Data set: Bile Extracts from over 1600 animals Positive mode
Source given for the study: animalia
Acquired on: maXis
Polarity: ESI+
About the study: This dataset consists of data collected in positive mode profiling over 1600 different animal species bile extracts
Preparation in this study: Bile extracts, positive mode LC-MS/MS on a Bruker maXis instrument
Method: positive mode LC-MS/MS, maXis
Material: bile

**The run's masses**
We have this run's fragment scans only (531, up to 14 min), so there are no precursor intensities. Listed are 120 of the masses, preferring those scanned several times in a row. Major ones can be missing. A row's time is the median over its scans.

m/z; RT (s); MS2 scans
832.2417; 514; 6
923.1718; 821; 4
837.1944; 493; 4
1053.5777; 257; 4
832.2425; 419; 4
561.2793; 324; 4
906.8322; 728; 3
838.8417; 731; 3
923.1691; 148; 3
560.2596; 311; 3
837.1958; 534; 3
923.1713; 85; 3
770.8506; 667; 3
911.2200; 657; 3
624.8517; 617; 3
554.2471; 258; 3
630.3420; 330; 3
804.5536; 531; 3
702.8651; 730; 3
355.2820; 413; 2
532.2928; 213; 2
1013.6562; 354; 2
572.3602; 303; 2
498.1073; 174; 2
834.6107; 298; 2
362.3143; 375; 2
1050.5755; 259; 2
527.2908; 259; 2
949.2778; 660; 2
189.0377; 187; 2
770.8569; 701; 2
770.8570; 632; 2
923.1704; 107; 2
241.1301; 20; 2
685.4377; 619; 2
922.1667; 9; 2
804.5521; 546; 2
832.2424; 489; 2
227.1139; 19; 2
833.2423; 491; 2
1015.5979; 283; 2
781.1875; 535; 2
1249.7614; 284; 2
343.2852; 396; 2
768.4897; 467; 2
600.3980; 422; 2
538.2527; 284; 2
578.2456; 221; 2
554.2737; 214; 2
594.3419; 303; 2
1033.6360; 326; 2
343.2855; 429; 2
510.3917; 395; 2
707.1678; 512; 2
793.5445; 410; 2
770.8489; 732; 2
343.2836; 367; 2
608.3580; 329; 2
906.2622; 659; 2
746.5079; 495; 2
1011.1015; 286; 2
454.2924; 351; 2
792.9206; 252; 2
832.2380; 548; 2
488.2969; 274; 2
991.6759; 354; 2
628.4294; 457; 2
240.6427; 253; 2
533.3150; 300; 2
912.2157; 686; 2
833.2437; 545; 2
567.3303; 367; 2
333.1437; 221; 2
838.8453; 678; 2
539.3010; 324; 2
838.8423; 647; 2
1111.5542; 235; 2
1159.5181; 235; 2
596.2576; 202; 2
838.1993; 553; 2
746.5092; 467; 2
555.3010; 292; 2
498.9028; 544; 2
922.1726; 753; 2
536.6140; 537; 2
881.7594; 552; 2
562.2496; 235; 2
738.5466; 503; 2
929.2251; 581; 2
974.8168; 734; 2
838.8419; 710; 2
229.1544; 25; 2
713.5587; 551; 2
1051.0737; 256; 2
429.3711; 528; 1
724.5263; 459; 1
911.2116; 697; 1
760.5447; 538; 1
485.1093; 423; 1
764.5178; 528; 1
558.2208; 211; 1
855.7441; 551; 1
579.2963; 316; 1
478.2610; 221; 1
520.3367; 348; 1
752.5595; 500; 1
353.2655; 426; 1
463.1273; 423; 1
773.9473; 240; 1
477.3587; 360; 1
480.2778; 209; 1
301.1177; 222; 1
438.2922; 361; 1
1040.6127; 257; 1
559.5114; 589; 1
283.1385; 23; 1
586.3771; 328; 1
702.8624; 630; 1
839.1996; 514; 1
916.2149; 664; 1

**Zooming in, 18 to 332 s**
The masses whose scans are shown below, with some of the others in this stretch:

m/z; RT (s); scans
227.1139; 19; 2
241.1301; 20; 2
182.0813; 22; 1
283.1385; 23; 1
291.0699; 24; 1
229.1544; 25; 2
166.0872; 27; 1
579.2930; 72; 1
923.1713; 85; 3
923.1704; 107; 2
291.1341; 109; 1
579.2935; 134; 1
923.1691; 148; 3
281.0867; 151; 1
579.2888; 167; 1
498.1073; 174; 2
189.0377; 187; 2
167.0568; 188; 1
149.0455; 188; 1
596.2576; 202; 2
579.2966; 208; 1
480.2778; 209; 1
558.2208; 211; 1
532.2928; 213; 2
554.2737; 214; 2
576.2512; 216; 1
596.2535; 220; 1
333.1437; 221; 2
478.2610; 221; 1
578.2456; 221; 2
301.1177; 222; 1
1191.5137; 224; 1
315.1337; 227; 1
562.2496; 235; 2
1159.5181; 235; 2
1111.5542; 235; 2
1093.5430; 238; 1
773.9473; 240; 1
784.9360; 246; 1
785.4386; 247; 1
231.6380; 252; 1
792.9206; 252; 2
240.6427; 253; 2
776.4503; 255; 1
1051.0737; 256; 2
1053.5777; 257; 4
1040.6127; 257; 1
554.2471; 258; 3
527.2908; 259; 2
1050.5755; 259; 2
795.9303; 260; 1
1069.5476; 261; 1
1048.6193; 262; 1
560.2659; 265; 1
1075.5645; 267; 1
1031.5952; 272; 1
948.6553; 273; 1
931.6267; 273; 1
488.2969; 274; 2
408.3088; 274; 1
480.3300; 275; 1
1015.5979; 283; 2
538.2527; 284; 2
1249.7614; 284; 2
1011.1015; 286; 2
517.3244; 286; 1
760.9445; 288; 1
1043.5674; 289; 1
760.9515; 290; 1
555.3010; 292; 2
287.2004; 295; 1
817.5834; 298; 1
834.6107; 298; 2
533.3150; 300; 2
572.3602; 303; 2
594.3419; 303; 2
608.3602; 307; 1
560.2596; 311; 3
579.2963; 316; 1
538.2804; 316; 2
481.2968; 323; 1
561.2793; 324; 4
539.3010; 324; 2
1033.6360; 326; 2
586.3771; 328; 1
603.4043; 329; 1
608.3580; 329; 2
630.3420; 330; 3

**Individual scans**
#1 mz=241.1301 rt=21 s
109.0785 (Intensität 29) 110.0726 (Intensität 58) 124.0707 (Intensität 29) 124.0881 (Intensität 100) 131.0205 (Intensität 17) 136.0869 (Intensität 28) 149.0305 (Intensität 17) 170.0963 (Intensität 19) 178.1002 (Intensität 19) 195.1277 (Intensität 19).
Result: Likely formula C10H16N4O3 ([M+H]+, ion C10H17N4O3+). Estimated probability 0.73.
Peak assignments:
136.0869 C7H10N3+ (C3H7NO3 lost)
124.0881 C6H10N3+ (C4H7NO3 lost)

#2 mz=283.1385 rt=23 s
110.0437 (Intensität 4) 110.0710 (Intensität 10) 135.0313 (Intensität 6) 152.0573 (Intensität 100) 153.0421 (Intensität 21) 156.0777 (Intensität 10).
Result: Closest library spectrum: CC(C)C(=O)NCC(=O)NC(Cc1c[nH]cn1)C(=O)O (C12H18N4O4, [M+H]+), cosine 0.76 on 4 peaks; too weak to name it. No formula scored well.

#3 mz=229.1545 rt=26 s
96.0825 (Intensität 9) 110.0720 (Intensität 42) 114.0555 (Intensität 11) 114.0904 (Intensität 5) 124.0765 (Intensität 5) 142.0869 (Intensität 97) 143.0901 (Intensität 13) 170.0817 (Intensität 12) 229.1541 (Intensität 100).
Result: Likely Tmap, CC(C(=O)N1CCCC1C(=O)[O-])[N+](C)(C)C (C11H21N2O3, [M]+). Estimated probability 0.75.
Ranked candidates for C11H20N2O3 [M]+:
Tmap, CC(C(=O)N1CCCC1C(=O)[O-])[N+](C)(C)C 0.75
not listed 0.25
Peak assignments:
229.1541 precursor
170.0817 C8H12NO3+ (C3H9N lost)
142.0869 C7H12NO2+ (C4H9NO lost)
124.0765 C7H10NO+ (C4H11NO2 lost)
114.0904 C6H12NO+ (C5H9NO2 lost)
114.0555 C5H8NO2+ (C6H13NO lost)
96.0825 C6H10N+ (C5H11NO3 lost)

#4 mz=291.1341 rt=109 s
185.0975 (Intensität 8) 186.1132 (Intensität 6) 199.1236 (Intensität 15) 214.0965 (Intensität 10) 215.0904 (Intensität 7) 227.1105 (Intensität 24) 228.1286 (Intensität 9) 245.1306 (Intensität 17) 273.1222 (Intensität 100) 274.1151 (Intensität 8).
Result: Likely formula C15H18N2O4 ([M+H]+, ion C15H19N2O4+). Estimated probability 0.70.
Peak assignments:
273.1222 C15H17N2O3+ (H2O lost)
245.1306 C14H17N2O2+ (CH2O2 lost)
199.1236 C13H15N2+ (C2H4O4 lost)
186.1132 C9H16NO3+ (C6H3NO lost)
185.0975 C13H13O+ (C2H6N2O3 lost)

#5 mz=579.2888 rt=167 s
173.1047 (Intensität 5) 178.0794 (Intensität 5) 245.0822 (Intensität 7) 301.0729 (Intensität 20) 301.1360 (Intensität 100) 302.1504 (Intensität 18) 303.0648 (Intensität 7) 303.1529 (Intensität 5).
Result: Composition C32H44NaO8+; not identified further. Some main peaks are unassigned, so the spectrum may be mixed.

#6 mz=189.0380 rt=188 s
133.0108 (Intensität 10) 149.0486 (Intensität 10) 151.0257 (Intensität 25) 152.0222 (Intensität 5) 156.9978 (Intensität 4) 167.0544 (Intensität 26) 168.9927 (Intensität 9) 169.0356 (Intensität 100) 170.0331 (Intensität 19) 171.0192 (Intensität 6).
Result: Ion formula probably C5H10NaO6+. Another ion of the same compound would help confirm this. Some main peaks are unassigned, so the spectrum may be mixed.

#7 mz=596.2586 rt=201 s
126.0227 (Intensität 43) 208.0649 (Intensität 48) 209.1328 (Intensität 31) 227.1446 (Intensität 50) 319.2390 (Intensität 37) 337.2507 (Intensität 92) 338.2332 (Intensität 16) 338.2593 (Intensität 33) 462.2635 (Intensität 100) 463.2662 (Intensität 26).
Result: Tentatively 3-Sulfocholyltaurine, CC(CCC(=O)NCCS(=O)(=O)O)C1CCC2C3C(O)CC4CC(OS(=O)(=O)O)CCC4(C)C3CC(O)C12C or a related isomer (C26H45NO10S2, [M+H]+). Estimated probability 0.52. Class: Steroids and steroid derivatives.
Ranked candidates for C26H45NO10S2 [M+H]+:
3-Sulfocholyltaurine, CC(CCC(=O)NCCS(=O)(=O)O)C1CCC2C3C(O)CC4CC(OS(=O)(=O)O)CCC4(C)C3CC(O)C12C 0.40
CC(CCC(=O)NCCS(=O)(=O)O)C1CCC2C3C(OS(=O)(=O)O)CC4CC(O)CCC4(C)C3CC(O)C12C 0.13
CC(CCC(=O)NCCS(=O)(=O)O)C1CCC2C3C(OS(=O)(=O)O)C(O)C4CC(O)CCC4(C)C3CCC12C 0.06
not listed 0.41
Peak assignments:
337.2507 C24H33O+
319.2390 C24H31+
209.1328 C16H17+
208.0649 C7H14NO4S+
126.0227 C2H8NO3S+

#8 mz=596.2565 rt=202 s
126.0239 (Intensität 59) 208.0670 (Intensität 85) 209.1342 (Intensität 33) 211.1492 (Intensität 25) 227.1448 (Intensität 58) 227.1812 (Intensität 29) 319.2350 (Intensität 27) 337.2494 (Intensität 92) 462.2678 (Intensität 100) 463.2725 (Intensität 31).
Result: Tentatively 3-Sulfocholyltaurine, CC(CCC(=O)NCCS(=O)(=O)O)C1CCC2C3C(O)CC4CC(OS(=O)(=O)O)CCC4(C)C3CC(O)C12C or a related isomer (C26H45NO10S2, [M+H]+). Estimated probability 0.51. Class: Steroids and steroid derivatives.
Ranked candidates for C26H45NO10S2 [M+H]+:
3-Sulfocholyltaurine, CC(CCC(=O)NCCS(=O)(=O)O)C1CCC2C3C(O)CC4CC(OS(=O)(=O)O)CCC4(C)C3CC(O)C12C 0.25
CC(CCC(=O)NCCS(=O)(=O)O)C1CCC2C3C(OS(=O)(=O)O)CC4CC(O)CCC4(C)C3CC(O)C12C 0.05
CC(CCC(=O)NCCS(=O)(=O)O)C1CCC2C3C(O)CC4CC(O)CCC4(C)C3CC(OS(=O)(=O)O)C12C (in silico) 0.04
CC(CCC(=O)NCCS(=O)(=O)O)C1CCC2C3C(OS(=O)(=O)O)C(O)C4CC(O)CCC4(C)C3CCC12C 0.03
not listed 0.63
Peak assignments:
337.2494 C24H33O+
211.1492 C16H19+
126.0239 C2H8NO3S+

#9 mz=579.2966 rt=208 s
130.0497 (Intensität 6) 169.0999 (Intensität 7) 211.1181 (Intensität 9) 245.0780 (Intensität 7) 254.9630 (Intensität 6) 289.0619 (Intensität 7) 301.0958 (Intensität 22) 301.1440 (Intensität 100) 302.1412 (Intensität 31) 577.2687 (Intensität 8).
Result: Ion formula probably C29H48NaO8S+. Another ion of the same compound would help confirm this. Estimated probability 0.81.
Peak assignments:
245.0780 C12H14NaO4+
211.1181 C8H19O6+

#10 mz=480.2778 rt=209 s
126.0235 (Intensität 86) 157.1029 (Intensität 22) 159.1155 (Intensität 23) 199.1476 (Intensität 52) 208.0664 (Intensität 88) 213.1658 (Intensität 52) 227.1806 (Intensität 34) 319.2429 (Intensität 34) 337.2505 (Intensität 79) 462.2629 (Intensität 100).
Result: Composition C26H42NO5S+; not identified further. Estimated probability 1.00. Class: Steroids and steroid derivatives.
Peak assignments:
462.2629 C26H40NO4S+ (H2O lost)
337.2505 C24H33O+
208.0664 C7H14NO4S+
199.1476 C15H19+
159.1155 C12H15+
126.0235 C2H8NO3S+

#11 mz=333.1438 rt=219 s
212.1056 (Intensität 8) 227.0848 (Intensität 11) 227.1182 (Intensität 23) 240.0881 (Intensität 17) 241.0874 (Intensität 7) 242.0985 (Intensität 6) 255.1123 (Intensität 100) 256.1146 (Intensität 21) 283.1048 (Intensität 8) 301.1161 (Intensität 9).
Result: Likely formula C17H20N2O5 ([M+H]+, ion C17H21N2O5+). Estimated probability 0.86.
Peak assignments:
301.1161 C16H17N2O4+ (CH4O lost)
283.1048 C16H15N2O3+
255.1123 C15H15N2O2+ (C2H6O3 lost)
241.0874 C15H13O3+ (C2H8N2O2 lost)
240.0881 C11H14NO5+ (C6H7N lost)
227.1182 C14H15N2O+ (C3H6O4 lost)
212.1056 C14H14NO+ (C3H7NO4 lost)

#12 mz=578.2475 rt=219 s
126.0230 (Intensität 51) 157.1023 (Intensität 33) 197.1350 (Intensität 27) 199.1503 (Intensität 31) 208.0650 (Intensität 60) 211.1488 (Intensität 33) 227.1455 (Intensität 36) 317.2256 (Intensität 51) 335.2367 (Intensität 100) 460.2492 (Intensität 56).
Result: Ion formula probably C26H44NO9S2+. Estimated probability 0.51.
Ranked candidates for C26H45NO10S2 [M+H-H2O]+:
3-Sulfocholyltaurine, CC(CCC(=O)NCCS(=O)(=O)O)C1CCC2C3C(O)CC4CC(OS(=O)(=O)O)CCC4(C)C3CC(O)C12C 0.11
not listed 0.89
Peak assignments:
317.2256 C24H29+
211.1488 C16H19+
208.0650 C7H14NO4S+
157.1023 C12H13+
126.0230 C2H8NO3S+

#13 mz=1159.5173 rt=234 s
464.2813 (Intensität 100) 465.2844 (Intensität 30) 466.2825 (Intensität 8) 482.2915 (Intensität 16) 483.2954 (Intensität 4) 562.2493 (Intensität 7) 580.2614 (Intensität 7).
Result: [2M+H]+ of C26H45NO9S2; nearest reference CC(CCC(=O)NCCS(=O)(=O)O)C1CCC2C3CCC4CC(OS(=O)(=O)O)CCC4(C)C3CC(O)C12C, or a close isomer.

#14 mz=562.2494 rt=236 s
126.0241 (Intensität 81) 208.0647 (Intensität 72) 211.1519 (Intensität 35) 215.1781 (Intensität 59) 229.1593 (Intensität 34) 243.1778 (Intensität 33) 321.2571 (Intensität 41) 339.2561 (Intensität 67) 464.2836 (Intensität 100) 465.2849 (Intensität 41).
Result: Comes out with scan 13, and the two masses fit one molecule, C26H45NO9S2, as [2M+H]+ there and [M+H-H2O]+ here. The ion is then C26H44NO8S2+.
Peak assignments:
464.2836 C26H42NO4S+ (H2O4S lost)
321.2571 C24H33+
243.1778 C14H27OS+
229.1593 C16H21O+
215.1781 C16H23+
211.1519 C13H23S+
208.0647 C7H14NO4S+

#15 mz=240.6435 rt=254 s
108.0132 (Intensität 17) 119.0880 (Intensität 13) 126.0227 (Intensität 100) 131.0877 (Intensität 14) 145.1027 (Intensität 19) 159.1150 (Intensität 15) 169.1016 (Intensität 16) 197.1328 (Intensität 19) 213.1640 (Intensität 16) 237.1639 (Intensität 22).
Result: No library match. No formula scored well.

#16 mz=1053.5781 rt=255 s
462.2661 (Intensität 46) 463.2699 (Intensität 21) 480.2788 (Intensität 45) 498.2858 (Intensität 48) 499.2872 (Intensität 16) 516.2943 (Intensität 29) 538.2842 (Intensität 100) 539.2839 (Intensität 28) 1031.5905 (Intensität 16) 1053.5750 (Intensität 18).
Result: Composition C52H90N2NaO14S2+; not identified further. Estimated probability 1.00. Class: Steroids and steroid derivatives.

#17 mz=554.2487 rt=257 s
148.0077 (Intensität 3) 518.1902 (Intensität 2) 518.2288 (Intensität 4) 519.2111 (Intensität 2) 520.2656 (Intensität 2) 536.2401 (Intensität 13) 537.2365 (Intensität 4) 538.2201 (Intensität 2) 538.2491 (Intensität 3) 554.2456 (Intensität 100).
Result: Ion formula probably C29H36N3O8+. This scan alone may not settle the call. Estimated probability 0.75.
Peak assignments:
554.2456 precursor
538.2201 C28H32N3O8+ (CH4 lost)
536.2401 C29H34N3O7+ (H2O lost)
519.2111 C29H31N2O7+ (H2O + NH3 lost)
518.2288 C29H32N3O6+ (2 H2O lost)

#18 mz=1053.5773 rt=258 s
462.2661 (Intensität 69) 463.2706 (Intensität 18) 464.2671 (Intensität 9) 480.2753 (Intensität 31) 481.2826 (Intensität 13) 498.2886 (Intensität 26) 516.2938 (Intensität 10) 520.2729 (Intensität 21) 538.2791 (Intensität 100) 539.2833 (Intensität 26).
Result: Composition C52H90N2NaO14S2+; not identified further.

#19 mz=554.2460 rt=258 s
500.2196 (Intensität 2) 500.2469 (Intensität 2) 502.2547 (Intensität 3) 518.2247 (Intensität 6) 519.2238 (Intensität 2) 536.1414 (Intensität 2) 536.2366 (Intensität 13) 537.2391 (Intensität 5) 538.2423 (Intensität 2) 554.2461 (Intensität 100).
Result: Ion formula probably C29H36N3O8+. This scan alone may not settle the call. Estimated probability 0.72.
Peak assignments:
554.2461 precursor
536.2366 C29H34N3O7+ (H2O lost)
518.2247 C29H32N3O6+ (2 H2O lost)
500.2196 C29H30N3O5+ (3 H2O lost)

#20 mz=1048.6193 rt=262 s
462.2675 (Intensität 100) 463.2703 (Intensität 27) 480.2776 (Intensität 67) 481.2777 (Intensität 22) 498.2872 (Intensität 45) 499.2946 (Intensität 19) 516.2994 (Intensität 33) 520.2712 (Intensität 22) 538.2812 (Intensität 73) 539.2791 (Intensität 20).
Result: Composition C52H94N3O14S2+; not identified further. Another ion of the same compound would help confirm this. Estimated probability 0.92.

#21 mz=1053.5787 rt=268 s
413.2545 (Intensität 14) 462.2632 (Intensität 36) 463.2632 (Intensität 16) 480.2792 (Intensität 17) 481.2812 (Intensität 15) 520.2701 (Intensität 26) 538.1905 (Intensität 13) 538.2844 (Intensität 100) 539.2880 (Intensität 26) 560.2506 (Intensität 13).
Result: Composition C52H90N2NaO14S2+; not identified further. Some main peaks are unassigned, so the spectrum may be mixed.

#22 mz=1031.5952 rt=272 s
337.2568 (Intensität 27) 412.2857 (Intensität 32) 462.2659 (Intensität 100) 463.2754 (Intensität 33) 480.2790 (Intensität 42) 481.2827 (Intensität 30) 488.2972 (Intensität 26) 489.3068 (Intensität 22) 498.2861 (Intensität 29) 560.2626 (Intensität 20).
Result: Ion formula probably C52H91N2O14S2+. Estimated probability 0.80.

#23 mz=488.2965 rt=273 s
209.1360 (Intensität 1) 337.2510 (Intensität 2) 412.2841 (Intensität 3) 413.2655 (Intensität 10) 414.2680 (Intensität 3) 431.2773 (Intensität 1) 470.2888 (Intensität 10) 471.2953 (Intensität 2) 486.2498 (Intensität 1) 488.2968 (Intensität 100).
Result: Composition C26H43NNaO6+; not identified further. Estimated probability 1.00. Class: Steroids and steroid derivatives.
Peak assignments:
488.2968 precursor
470.2888 C26H41NNaO5+ (H2O lost)
413.2655 C24H38NaO4+ (C2H5NO2 lost)

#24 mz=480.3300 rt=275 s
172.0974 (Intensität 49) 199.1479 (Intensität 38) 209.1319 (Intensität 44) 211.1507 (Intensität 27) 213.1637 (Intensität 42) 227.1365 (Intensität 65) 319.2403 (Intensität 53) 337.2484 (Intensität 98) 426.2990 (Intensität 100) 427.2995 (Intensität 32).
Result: Ala-CA, CC(NC(=O)CCC(C)C1CCC2C3C(O)CC4CC(O)CCC4(C)C3CC(O)C12C)C(=O)O or a close isomer (C27H45NO6, [M+H]+). Estimated probability 0.90. Class: Steroids and steroid derivatives.
Ranked candidates for C27H45NO6 [M+H]+:
Ala-CA, CC(NC(=O)CCC(C)C1CCC2C3C(O)CC4CC(O)CCC4(C)C3CC(O)C12C)C(=O)O 0.21
CC(CCC(=O)NCCC(=O)O)C1CCC2C3C(O)CC4CC(O)CCC4(C)C3CC(O)C12C 0.09
Cholylsarcosine, CC(CCC(=O)N(C)CC(=O)O)C1CCC2C3C(O)CC4CC(O)CCC4(C)C3CC(O)C12C 0.04
not listed 0.66
Peak assignments:
426.2990 C27H40NO3+ (3 H2O lost)
319.2403 C24H31+
213.1637 C16H21+
211.1507 C16H19+
209.1319 C16H17+
199.1479 C15H19+
172.0974 C8H14NO3+

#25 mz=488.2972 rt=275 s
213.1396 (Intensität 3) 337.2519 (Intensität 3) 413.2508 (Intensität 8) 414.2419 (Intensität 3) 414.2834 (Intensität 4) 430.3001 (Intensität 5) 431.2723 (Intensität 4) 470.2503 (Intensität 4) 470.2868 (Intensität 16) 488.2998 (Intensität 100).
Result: Likely glycocholic acid, CC(CCC(=O)NCC(=O)O)C1CCC2C3C(O)CC4CC(O)CCC4(C)C3CC(O)C12C (C26H43NO6, [M+Na]+). Estimated probability 0.71. Class: Steroids and steroid derivatives. This scan alone may not settle the call.
Ranked candidates for C26H43NO6 [M+Na]+:
glycocholic acid, CC(CCC(=O)NCC(=O)O)C1CCC2C3C(O)CC4CC(O)CCC4(C)C3CC(O)C12C 0.71
CC(CCC(=O)NCC(=O)O)C1CCC2C3(O)CCC4CC(O)CCC4(C)C3CC(O)C12C 0.03
not listed 0.26
Peak assignments:
488.2998 precursor
470.2868 C26H41NNaO5+ (H2O lost)
431.2723 C24H40NaO5+ (C2H3NO lost)
430.3001 C26H40NO4+

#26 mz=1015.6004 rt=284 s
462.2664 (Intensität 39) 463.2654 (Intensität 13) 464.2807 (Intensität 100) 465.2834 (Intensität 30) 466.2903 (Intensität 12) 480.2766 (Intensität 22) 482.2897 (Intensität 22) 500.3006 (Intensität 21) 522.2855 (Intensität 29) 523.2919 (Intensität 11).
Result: Ion formula probably C54H88NaO16+. Another ion of the same compound would help confirm this. Estimated probability 0.62.

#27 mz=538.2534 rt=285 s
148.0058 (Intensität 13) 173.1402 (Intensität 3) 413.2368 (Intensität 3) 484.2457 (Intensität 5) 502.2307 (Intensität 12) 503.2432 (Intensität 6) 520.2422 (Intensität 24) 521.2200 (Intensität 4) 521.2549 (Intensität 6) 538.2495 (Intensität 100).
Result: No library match. No formula scored well. Mass differences fit H2O to 520.2422, 2 H2O to 502.2307.

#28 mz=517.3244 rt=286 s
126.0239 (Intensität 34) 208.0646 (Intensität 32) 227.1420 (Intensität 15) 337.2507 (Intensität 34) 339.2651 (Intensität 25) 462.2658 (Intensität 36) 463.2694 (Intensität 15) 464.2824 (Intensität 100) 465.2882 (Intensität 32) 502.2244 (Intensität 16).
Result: Tentatively Taurodeoxycholic acid, CC(CCC(=O)NCCS(=O)(=O)O)C1CCC2C3CCC4CC(O)CCC4(C)C3CC(O)C12C (C26H45NO6S, [M+NH4]+). Estimated probability 0.56. Class: Steroids and steroid derivatives.
Ranked candidates for C26H45NO6S [M+NH4]+:
Taurodeoxycholic acid, CC(CCC(=O)NCCS(=O)(=O)O)C1CCC2C3CCC4CC(O)CCC4(C)C3CC(O)C12C 0.56
CC(CCC(=O)NCCS(=O)(=O)O)C1CCC2C3C(O)CC4CCCCC4(C)C3CC(O)C12C 0.05
CC(CCC(=O)NCCS(=O)(=O)O)C1CCC2C1C(C)CC1C2C(O)CC2CC(O)CCC21C 0.04
not listed 0.35
Peak assignments:
464.2824 C26H42NO4S+ (2 H2O + NH3 lost)
208.0646 C7H14NO4S+
126.0239 C2H8NO3S+

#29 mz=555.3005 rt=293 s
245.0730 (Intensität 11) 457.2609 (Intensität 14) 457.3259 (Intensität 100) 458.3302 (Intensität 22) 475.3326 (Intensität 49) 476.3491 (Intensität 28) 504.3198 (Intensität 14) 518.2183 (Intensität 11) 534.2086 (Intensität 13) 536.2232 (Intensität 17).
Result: Likely formula C27H48O8S ([M+Na]+, ion C27H48NaO8S+). Estimated probability 0.88. Class: Steroids and steroid derivatives. This scan alone may not settle the call.
Peak assignments:
475.3326 C25H47O8+ (C2HNaS lost)
457.3259 C27H46NaO4+ (H2O4S lost)

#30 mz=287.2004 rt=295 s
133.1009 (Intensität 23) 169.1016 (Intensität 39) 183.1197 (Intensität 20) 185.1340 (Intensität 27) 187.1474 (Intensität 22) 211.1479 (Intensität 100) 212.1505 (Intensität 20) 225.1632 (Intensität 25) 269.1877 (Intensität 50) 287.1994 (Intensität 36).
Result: Composition C19H27O2+; not identified further. Estimated probability 0.99. Class: Steroids and steroid derivatives.
Peak assignments:
287.1994 precursor
269.1877 C19H25O+ (H2O lost)
225.1632 C17H21+ (C2H6O2 lost)
211.1479 C16H19+ (C3H8O2 lost)
187.1474 C14H19+ (C5H8O2 lost)
185.1340 C14H17+ (C5H10O2 lost)
169.1016 C13H13+ (C6H14O2 lost)
133.1009 C10H13+ (C9H14O2 lost)

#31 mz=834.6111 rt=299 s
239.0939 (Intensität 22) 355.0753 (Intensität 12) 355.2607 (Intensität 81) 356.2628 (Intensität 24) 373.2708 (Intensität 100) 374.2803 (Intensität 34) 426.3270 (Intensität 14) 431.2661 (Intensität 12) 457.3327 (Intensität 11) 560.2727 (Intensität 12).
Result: Ion formula probably C48H84NO10+. Estimated probability 0.57.
Peak assignments:
457.3327 C29H45O4+
431.2661 C22H39O8+
373.2708 C24H37O3+
355.2607 C24H35O2+

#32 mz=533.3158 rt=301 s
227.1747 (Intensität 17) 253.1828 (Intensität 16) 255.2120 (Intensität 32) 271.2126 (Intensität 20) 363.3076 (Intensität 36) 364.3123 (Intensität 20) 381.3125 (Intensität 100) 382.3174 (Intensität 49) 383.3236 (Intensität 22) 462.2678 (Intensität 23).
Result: Composition C27H49O8S+; not identified further. Estimated probability 0.96. Class: Steroids and steroid derivatives.
Peak assignments:
271.2126 C16H31OS+
253.1828 C15H25O3+

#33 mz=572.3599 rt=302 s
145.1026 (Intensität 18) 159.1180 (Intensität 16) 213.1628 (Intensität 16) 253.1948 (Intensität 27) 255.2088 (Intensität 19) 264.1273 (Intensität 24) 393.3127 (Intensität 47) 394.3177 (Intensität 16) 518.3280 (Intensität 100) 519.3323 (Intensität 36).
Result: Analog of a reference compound (CC(CCC(=O)NCCS(=O)(=O)O)C1C(O)CC2C3C(O)CC4CC(O)CCC4(C)C3CCC21C); mass difference +56.0626, +C4H8. So [M+H]+ of C30H53NO7S. The formula is firmer than the structure.
Peak assignments:
518.3280 C30H48NO4S+ (3 H2O lost)
393.3127 C28H41O+
264.1273 C11H22NO4S+
255.2088 C19H27+
253.1948 C19H25+
213.1628 C16H21+
159.1180 C12H15+
145.1026 C11H13+

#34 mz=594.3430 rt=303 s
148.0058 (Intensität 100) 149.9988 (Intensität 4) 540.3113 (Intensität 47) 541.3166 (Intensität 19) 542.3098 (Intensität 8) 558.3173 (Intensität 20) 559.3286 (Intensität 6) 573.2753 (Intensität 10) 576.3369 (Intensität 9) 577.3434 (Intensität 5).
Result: Appears at about the same time as scan 33, and the two masses fit one molecule, C30H53NO7S, as [M+H]+ there and [M+Na]+ here. So this ion is probably C30H53NNaO7S+.
Peak assignments:
149.9988 C5H5NNaOS+

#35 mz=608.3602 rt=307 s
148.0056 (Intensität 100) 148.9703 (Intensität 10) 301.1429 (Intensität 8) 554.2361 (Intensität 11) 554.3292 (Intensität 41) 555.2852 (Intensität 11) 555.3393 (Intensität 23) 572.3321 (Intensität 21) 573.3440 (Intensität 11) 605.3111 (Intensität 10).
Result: Ion formula probably C34H51NNaO7+. Another ion of the same compound would help confirm this. Some main peaks are unassigned, so the spectrum may be mixed.

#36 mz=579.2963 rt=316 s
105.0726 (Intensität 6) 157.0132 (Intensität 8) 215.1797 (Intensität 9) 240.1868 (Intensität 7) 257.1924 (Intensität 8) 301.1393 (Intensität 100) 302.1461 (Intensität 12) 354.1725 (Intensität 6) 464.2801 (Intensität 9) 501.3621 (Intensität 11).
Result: Composition C29H48NaO8S+; not identified further. Another ion of the same compound would help confirm this. Estimated probability 0.93.
Peak assignments:
301.1393 C16H22NaO4+
157.0132 C6H5O5+
105.0726 C5H13S+

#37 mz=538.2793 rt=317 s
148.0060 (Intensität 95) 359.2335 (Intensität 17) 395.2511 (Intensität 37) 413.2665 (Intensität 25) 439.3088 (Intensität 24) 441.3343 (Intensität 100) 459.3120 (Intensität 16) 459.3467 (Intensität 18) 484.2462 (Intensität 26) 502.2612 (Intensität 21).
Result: Composition C26H45NNaO7S+; not identified further. Estimated probability 0.99. Class: Steroids and steroid derivatives.
Peak assignments:
459.3120 C26H44NaO5+ (HNO2S lost)
439.3088 C25H43O6+ (CH2NNaOS lost)
148.0060 C4H6NO3S+

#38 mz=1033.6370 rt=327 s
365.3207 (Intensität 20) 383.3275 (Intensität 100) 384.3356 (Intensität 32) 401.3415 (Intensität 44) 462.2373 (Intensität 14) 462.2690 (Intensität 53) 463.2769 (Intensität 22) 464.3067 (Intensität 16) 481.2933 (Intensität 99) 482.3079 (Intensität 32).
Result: Likely formula C27H48O7S ([2M+H]+, ion C54H97O14S2+). Estimated probability 0.84. Class: Steroids and steroid derivatives. Another ion of the same compound would help confirm this.
Peak assignments:
463.2769 C23H43O7S+
383.3275 C27H43O+

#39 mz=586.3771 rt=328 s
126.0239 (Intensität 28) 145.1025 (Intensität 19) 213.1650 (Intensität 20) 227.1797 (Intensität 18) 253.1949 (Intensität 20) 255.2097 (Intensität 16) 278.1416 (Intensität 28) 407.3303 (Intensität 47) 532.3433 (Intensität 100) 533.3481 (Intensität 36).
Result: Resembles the [M+H]+ spectrum of a known compound (CC(CC(=O)NCCS(=O)(=O)O)C1CCC2C3C(O)CC4CC(O)CCC4(C)C3CC(O)C12C, m/z 502.2833); the precursor differs by +C6H12. Formula C31H55NO7S, [M+H]+. Treat the relationship as a lead only.
Peak assignments:
532.3433 C31H50NO4S+ (3 H2O lost)
255.2097 C19H27+
253.1949 C19H25+
227.1797 C17H23+
145.1025 C11H13+
126.0239 C2H8NO3S+

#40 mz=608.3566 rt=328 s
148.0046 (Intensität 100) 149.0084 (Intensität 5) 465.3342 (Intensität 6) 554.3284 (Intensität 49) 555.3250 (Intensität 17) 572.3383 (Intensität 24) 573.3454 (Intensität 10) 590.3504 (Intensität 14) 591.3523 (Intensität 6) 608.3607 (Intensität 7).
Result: Elutes with scan 39, and together they fit one molecule, C31H55NO7S, as [M+H]+ there and [M+Na]+ here. The ion is then C31H55NNaO7S+.
Peak assignments:
608.3607 precursor
590.3504 C31H53NNaO6S+ (H2O lost)

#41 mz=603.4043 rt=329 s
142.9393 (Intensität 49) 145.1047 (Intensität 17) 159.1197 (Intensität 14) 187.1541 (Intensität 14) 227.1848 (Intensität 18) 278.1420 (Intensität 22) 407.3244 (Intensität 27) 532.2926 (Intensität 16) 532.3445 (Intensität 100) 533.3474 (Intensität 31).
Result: Elutes with scan 39, and the two masses fit one molecule, C31H55NO7S, as [M+H]+ there and [M+NH4]+ here. That would make the ion C31H59N2O7S+.
Peak assignments:
532.3445 C31H50NO4S+
227.1848 C14H27S+
159.1197 C9H19S+
145.1047 C8H17S+

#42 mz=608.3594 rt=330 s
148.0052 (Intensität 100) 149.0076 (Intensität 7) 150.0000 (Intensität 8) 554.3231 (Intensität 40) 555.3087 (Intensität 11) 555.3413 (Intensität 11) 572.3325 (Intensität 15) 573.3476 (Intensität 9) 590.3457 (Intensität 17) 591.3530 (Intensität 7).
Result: Elutes with scan 39, and together they fit one molecule, C31H55NO7S, as [M+H]+ there and [M+Na]+ here. That would make the ion C31H55NNaO7S+.
Peak assignments:
590.3457 C31H53NNaO6S+ (H2O lost)
555.3413 C30H51O7S+ (CH4NNa lost)

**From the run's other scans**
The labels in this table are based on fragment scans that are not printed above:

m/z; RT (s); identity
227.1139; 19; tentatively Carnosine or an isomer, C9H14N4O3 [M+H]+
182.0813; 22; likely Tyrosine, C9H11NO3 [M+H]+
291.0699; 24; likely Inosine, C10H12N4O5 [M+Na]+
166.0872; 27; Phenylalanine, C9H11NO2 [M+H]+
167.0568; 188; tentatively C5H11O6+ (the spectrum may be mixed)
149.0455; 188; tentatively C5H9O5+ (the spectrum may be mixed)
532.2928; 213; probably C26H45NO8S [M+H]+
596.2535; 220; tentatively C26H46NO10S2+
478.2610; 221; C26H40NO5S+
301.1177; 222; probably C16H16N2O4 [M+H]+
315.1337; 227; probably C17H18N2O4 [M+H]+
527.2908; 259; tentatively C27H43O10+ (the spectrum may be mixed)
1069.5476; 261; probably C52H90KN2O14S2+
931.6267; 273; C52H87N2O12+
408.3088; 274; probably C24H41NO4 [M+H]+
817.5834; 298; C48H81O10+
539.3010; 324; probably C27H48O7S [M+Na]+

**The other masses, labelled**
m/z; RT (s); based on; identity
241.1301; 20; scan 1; probably C10H16N4O3 [M+H]+
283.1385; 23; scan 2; unlabelled
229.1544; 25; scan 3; likely Tmap, C11H21N2O3 [M]+
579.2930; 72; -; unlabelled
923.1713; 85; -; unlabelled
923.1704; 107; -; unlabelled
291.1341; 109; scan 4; probably C15H18N2O4 [M+H]+
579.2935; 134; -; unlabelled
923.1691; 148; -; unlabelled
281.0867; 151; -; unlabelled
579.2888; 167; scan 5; probably C32H44NaO8+ (the spectrum may be mixed)
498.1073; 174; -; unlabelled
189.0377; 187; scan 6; tentatively C5H10NaO6+ (the spectrum may be mixed)
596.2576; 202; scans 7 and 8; tentatively 3-Sulfocholyltaurine or an isomer, C26H45NO10S2 [M+H]+
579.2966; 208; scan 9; tentatively C29H48NaO8S+
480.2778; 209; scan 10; C26H42NO5S+
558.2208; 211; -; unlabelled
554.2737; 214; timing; probably [M+Na]+ of the molecule that gives 532.2928 (C26H45NO8S)
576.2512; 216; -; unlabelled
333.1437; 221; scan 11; probably C17H20N2O5 [M+H]+
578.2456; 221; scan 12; tentatively C26H44NO9S2+
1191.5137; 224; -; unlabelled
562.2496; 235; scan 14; probably C26H45NO9S2 [M+H-H2O]+
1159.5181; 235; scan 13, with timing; probably [2M+H]+ of the molecule that gives 562.2496 (C26H45NO9S2)
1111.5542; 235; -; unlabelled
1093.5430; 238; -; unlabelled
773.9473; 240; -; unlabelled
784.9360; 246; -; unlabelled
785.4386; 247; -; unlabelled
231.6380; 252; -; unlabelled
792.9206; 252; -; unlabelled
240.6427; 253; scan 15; unlabelled
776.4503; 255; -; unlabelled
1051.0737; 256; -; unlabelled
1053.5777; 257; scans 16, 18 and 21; C52H90N2NaO14S2+
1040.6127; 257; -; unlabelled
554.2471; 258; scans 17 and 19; tentatively C29H36N3O8+
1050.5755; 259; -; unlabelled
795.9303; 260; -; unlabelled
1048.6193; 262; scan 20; probably C52H94N3O14S2+
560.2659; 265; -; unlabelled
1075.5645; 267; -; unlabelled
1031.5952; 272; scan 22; tentatively C52H91N2O14S2+
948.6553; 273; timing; probably [2M+NH4]+ of the molecule that gives 488.2969 (likely glycocholic acid)
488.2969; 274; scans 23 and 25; likely glycocholic acid, C26H43NO6 [M+Na]+
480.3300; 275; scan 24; Ala-CA or an isomer, C27H45NO6 [M+H]+
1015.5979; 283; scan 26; tentatively C54H88NaO16+
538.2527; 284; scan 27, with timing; probably [M+K]+ of the molecule that gives 517.3244 (tentatively Taurodeoxycholic acid)
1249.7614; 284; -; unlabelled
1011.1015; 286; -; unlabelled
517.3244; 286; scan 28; tentatively Taurodeoxycholic acid, C26H45NO6S [M+NH4]+
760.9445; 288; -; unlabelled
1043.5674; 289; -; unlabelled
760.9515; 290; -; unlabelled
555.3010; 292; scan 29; probably C27H48O8S [M+Na]+
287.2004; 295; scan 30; C19H27O2+
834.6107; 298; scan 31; tentatively C48H84NO10+
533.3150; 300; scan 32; C27H49O8S+
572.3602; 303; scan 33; probably C30H53NO7S [M+H]+
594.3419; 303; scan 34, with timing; probably [M+Na]+ of the molecule that gives 572.3602 (C30H53NO7S)
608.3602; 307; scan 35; tentatively C34H51NNaO7+ (the spectrum may be mixed)
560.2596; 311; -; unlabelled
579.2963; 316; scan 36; probably C29H48NaO8S+
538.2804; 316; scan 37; C26H45NNaO7S+
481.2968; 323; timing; probably [M+H-2H2O]+ of the molecule that gives 1033.6360 (C27H48O7S)
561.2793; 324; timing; probably [M+2Na-H]+ of the molecule that gives 539.3010 (C27H48O7S)
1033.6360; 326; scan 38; probably C27H48O7S [2M+H]+
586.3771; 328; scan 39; probably C31H55NO7S [M+H]+
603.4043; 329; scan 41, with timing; probably [M+NH4]+ of the molecule that gives 586.3771 (C31H55NO7S)
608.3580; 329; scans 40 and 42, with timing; probably [M+Na]+ of the molecule that gives 586.3771 (C31H55NO7S)
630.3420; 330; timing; probably [M+2Na-H]+ of the molecule that gives 586.3771 (C31H55NO7S)

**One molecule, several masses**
- At 213 s, 2 masses probably come from one molecule, C26H45NO8S: 532.2928 [M+H]+ and 554.2737 [M+Na]+.
- At 235 s, 2 masses probably come from one molecule, C26H45NO9S2: 562.2496 [M+H-H2O]+ and 1159.5181 [2M+H]+.
- At 274 s, 2 masses probably come from one molecule, likely glycocholic acid (C26H43NO6): 488.2969 [M+Na]+ and 948.6553 [2M+NH4]+.
- At 286 s, 2 masses probably come from one molecule, tentatively Taurodeoxycholic acid (C26H45NO6S): 517.3244 [M+NH4]+ and 538.2527 [M+K]+.
- At 303 s, 2 masses probably come from one molecule, C30H53NO7S: 572.3602 [M+H]+ and 594.3419 [M+Na]+.
- At 324 s, 2 masses probably come from one molecule, C27H48O7S: 539.3010 [M+Na]+ and 561.2793 [M+2Na-H]+.
- At 326 s, 2 masses probably come from one molecule, C27H48O7S: 1033.6360 [2M+H]+ and 481.2968 [M+H-2H2O]+.
- At 328 s, 4 masses probably come from one molecule, C31H55NO7S: 586.3771 [M+H]+, 608.3580 [M+Na]+, 603.4043 [M+NH4]+ and 630.3420 [M+2Na-H]+.